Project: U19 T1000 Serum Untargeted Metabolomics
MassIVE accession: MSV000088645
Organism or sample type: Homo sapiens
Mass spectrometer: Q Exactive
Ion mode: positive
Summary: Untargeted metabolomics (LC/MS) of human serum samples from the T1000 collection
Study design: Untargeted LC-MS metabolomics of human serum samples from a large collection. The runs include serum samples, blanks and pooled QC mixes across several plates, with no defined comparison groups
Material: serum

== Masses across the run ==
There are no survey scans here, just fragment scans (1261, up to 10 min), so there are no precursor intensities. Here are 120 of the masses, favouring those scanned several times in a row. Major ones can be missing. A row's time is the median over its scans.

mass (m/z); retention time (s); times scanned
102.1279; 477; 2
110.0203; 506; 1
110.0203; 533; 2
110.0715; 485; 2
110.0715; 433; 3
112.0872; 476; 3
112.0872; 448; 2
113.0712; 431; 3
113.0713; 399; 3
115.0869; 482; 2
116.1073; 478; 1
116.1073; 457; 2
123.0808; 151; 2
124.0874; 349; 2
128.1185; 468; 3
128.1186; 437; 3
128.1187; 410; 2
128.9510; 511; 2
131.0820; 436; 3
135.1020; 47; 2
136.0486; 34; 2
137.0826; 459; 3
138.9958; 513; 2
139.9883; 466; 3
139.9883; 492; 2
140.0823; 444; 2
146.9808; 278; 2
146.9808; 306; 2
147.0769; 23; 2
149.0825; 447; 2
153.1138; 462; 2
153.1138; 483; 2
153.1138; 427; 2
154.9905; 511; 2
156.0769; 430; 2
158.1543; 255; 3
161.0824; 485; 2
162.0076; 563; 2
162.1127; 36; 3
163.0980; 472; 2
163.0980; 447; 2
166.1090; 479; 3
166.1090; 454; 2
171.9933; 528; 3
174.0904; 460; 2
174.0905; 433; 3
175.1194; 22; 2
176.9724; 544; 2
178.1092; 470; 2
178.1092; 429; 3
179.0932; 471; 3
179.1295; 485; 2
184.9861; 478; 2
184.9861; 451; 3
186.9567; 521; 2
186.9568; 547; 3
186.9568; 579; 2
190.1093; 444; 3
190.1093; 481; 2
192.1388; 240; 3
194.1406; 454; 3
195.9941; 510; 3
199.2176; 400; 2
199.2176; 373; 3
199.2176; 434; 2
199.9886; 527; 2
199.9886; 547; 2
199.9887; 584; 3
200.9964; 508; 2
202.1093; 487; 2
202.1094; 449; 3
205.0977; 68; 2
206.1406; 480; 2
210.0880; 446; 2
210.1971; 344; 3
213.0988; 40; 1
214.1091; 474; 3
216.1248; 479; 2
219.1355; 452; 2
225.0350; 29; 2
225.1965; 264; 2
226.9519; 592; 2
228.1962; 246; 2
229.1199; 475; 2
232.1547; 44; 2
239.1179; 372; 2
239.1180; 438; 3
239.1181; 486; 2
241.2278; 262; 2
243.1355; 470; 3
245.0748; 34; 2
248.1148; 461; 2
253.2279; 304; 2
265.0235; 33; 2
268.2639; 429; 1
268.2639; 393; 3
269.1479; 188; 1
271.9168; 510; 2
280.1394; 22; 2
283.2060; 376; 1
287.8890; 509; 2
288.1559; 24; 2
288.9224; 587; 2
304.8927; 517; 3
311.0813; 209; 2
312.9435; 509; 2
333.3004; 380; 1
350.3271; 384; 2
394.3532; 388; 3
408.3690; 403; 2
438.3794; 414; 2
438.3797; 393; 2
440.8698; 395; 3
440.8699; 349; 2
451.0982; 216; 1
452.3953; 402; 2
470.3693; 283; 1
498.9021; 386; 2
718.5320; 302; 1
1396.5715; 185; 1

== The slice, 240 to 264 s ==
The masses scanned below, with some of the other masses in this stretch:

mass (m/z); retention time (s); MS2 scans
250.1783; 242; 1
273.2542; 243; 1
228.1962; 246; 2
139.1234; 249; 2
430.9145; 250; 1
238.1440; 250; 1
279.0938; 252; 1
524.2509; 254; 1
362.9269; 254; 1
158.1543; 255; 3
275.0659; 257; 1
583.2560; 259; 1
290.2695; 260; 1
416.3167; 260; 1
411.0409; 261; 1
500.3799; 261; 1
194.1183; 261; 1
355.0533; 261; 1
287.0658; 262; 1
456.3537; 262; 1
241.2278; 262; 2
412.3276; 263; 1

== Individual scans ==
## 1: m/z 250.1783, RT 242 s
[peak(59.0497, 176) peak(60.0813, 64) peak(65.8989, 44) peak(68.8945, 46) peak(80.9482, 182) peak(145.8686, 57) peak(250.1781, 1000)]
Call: Ion formula C13H25NNaO2+; adduct and structure open. This ion alone may not settle the call.

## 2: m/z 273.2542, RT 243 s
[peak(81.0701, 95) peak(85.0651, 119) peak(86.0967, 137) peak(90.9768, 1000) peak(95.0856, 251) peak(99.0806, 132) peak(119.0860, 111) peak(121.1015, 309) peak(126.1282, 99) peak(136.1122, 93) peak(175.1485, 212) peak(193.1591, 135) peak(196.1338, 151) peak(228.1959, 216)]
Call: Losses from the precursor: C2H7N to 228.1959. By mass alone: 126.1282 C8H16N+, 99.0806 C6H11O+, 95.0856 C7H11+, 86.0967 C5H12N+, 85.0651 C5H9O+, 81.0701 C6H9+.

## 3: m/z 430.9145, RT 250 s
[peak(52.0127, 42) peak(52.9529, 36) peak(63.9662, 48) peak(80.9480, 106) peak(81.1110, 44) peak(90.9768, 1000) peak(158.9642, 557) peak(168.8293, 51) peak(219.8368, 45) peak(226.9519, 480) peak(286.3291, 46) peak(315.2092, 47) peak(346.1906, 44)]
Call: Likely salt cluster ion. Estimated probability 0.84.

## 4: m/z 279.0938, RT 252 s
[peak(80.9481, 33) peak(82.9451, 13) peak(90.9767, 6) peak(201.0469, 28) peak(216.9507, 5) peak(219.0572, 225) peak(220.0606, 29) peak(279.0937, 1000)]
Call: Ion formula probably C18H16OP+.

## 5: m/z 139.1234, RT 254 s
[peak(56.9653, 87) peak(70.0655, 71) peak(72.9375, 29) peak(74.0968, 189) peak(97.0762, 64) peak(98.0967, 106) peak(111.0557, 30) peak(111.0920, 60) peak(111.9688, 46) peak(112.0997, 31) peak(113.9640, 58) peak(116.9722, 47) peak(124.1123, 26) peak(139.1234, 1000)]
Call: Ion formula probably C8H15N2+. A better scan would help confirm this. Estimated probability 0.72.
Annotated peaks:
- 139.1234: precursor
- 111.0920: C6H11N2+
- 98.0967: C6H12N+
- 97.0762: C5H9N2+
- 74.0968: C4H12N+
- 70.0655: C4H8N+

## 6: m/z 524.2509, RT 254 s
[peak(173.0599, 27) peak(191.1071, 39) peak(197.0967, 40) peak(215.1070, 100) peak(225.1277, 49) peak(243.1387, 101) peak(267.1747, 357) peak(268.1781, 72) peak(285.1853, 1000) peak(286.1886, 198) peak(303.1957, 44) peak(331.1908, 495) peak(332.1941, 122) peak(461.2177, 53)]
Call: Likely formula C26H34O10 ([M+NH4]+, ion C26H38NO10+). Estimated probability 0.88.
Annotated peaks:
- 461.2177: C25H33O8+
- 331.1908: C20H27O4+
- 303.1957: C19H27O3+
- 285.1853: C19H25O2+
- 267.1747: C19H23O+
- 243.1387: C16H19O2+
- 225.1277: C16H17O+
- 215.1070: C14H15O2+

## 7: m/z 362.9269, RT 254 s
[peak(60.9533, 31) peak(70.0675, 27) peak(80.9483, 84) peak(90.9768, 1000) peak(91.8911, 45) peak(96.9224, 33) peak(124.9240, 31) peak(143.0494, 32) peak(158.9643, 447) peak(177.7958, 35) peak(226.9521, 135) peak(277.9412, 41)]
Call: Likely salt cluster ion. Estimated probability 0.80.

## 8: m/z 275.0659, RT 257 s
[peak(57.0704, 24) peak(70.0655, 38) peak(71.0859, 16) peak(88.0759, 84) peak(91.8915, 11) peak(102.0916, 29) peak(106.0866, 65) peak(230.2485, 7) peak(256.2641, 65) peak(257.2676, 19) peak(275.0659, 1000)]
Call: By mass alone: 106.0866 C4H12NO2+, 88.0759 C4H10NO+, 71.0859 C5H11+, 70.0655 C4H8N+, 57.0704 C4H9+. Commonly read as 70.0655 (proline immonium), though other structures fit.

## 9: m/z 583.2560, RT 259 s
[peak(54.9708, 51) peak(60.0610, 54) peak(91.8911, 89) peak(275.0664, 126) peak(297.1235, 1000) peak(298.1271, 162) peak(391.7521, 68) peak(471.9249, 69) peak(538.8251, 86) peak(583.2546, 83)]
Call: Likely formula C33H34N4O6 ([M+H]+, ion C33H35N4O6+). Estimated probability 0.80.
Annotated peaks:
- 583.2546: precursor
- 297.1235: C17H17N2O3+
- 275.0664: C13H11N2O5+

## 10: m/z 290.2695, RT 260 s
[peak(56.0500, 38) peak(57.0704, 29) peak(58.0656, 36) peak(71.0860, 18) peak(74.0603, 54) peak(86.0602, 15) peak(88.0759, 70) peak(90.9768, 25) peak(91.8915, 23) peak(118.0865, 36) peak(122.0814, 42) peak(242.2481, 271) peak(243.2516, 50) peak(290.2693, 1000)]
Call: Likely formula C16H35NO3 ([M+H]+, ion C16H36NO3+). Estimated probability 0.90.
Possible structures for C16H35NO3 [M+H]+ (probability):
- N,N-bis(2-hydroxyethyl)dodecan-1-amine oxide, CCCCCCCCCCCC[N+]([O-])(CCO)CCO, p=0.49
- not listed, p=0.51
Annotated peaks:
- 290.2693: precursor
- 242.2481: C15H32NO+
- 122.0814: C4H12NO3+
- 118.0865: C5H12NO2+
- 88.0759: C4H10NO+
- 86.0602: C4H8NO+
- 74.0603: C3H8NO+
- 71.0860: C5H11+
- 58.0656: C3H8N+
- 57.0704: C4H9+
- 56.0500: C3H6N+

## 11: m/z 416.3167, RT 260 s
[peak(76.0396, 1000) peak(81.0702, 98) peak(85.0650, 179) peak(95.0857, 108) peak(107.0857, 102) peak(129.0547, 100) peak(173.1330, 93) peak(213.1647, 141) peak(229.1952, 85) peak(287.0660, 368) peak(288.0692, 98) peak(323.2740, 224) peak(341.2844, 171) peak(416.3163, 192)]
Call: Likely Glycolithocholic acid, CC(CCC(=O)NCC(=O)O)C1CCC2C3CCC4CC(O)CCC4(C)C3CCC12C or a close isomer (C26H43NO4, [M+H-H2O]+). Estimated probability 0.75. Likely class: Steroids and steroid derivatives.
Possible structures for C26H43NO4 [M+H-H2O]+ (probability):
- Glycolithocholic acid, CC(CCC(=O)NCC(=O)O)C1CCC2C3CCC4CC(O)CCC4(C)C3CCC12C, p=0.16
- not listed, p=0.84
Annotated peaks:
- 416.3163: precursor
- 341.2844: C24H37O+
- 323.2740: C24H35+
- 229.1952: C17H25+
- 213.1647: C16H21+
- 173.1330: C13H17+
- 129.0547: C6H9O3+
- 107.0857: C8H11+
- 95.0857: C7H11+
- 85.0650: C5H9O+
- 81.0702: C6H9+
- 76.0396: C2H6NO2+

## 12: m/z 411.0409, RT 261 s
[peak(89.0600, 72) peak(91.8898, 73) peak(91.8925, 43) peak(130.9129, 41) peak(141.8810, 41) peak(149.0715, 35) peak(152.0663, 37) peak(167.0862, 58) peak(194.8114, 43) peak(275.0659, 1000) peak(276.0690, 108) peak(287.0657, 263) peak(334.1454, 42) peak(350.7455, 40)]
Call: By mass alone: 167.0862 C13H11+, 89.0600 C4H9O2+.

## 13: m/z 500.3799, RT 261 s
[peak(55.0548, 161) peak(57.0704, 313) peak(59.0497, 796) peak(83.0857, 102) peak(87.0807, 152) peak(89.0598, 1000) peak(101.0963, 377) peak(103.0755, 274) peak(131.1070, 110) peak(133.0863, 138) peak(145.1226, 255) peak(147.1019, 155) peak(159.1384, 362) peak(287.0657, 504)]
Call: [M+NH4]+ of C24H50O9; a weak lead is CCCCOCCOCCOCCOCCOCCOCCOCCOCCOCCCC or something close to it. Estimated probability 0.51. Likely class: Organooxygen compounds.
Possible structures for C24H50O9 [M+NH4]+ (probability):
- CCCCOCCOCCOCCOCCOCCOCCOCCOCCOCCCC, p=0.28
- CCCCOCCOCCOCC(C)OCC(C)OCC(C)OCC(C)OCCOCCO (in silico), p=0.03
- not listed, p=0.69
Annotated peaks:
- 159.1384: C9H19O2+
- 147.1019: C7H15O3+
- 145.1226: C8H17O2+
- 133.0863: C6H13O3+
- 131.1070: C7H15O2+
- 103.0755: C5H11O2+
- 101.0963: C6H13O+
- 89.0598: C4H9O2+
- 87.0807: C5H11O+
- 83.0857: C6H11+
- 59.0497: C3H7O+
- 57.0704: C4H9+
- 55.0548: C4H7+

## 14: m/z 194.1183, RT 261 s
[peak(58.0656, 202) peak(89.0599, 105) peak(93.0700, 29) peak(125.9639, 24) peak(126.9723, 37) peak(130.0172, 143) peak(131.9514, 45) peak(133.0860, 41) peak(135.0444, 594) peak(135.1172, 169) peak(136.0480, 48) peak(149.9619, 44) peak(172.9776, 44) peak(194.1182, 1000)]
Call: Ion formula probably C11H16NO2+. Estimated probability 0.62.
Possible structures (probability):
- (3-carboxyphenyl)methyl-trimethylazanium, C[N+](C)(C)Cc1cccc(C(=O)O)c1 as [M]+, p=0.34
- (4-carboxyphenyl)methyl-trimethylazanium, C[N+](C)(C)Cc1ccc(C(=O)O)cc1 as [M]+, p=0.12
- 1,3-Benzodioxolylbutanamine, CCC(N)Cc1ccc2c(c1)OCO2 as [M+H]+, p=0.05
- not listed, p=0.49
Annotated peaks:
- 194.1182: precursor
- 135.1172: C10H15+
- 135.0444: C8H7O2+
- 93.0700: C7H9+
- 58.0656: C3H8N+

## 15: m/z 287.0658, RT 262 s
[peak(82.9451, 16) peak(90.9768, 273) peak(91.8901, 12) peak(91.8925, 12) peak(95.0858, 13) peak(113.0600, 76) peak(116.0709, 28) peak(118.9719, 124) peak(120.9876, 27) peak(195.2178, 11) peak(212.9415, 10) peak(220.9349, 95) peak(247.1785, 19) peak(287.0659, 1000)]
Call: By mass alone: 116.0709 C5H10NO2+, 113.0600 C6H9O2+.

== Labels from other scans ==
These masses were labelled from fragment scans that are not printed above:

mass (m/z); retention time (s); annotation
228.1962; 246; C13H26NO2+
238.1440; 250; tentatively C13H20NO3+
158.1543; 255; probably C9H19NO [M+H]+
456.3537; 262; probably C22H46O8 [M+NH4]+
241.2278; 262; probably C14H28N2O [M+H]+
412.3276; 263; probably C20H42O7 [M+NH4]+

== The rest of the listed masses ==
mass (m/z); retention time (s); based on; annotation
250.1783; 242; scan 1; probably C13H25NNaO2+
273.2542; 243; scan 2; no label
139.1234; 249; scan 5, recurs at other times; tentatively C8H15N2+ (perhaps background, or a peak's tail)
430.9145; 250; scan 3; probably a salt cluster ion
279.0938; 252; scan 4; tentatively C18H16OP+
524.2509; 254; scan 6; probably C26H34O10 [M+NH4]+
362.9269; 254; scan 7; probably a salt cluster ion
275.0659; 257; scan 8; no label
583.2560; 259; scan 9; probably C33H34N4O6 [M+H]+
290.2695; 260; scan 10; probably C16H35NO3 [M+H]+
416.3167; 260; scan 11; likely Glycolithocholic acid or an isomer, C26H43NO4 [M+H-H2O]+
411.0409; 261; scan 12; no label
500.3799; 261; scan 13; tentatively CCCCOCCOCCOCCOCCOCCOCCOCCOCCOCCCC or an isomer, C24H50O9 [M+NH4]+, usually a lab contaminant
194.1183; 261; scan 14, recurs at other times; tentatively C11H16NO2+ (perhaps background, or a peak's tail)
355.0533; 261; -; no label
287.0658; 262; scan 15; no label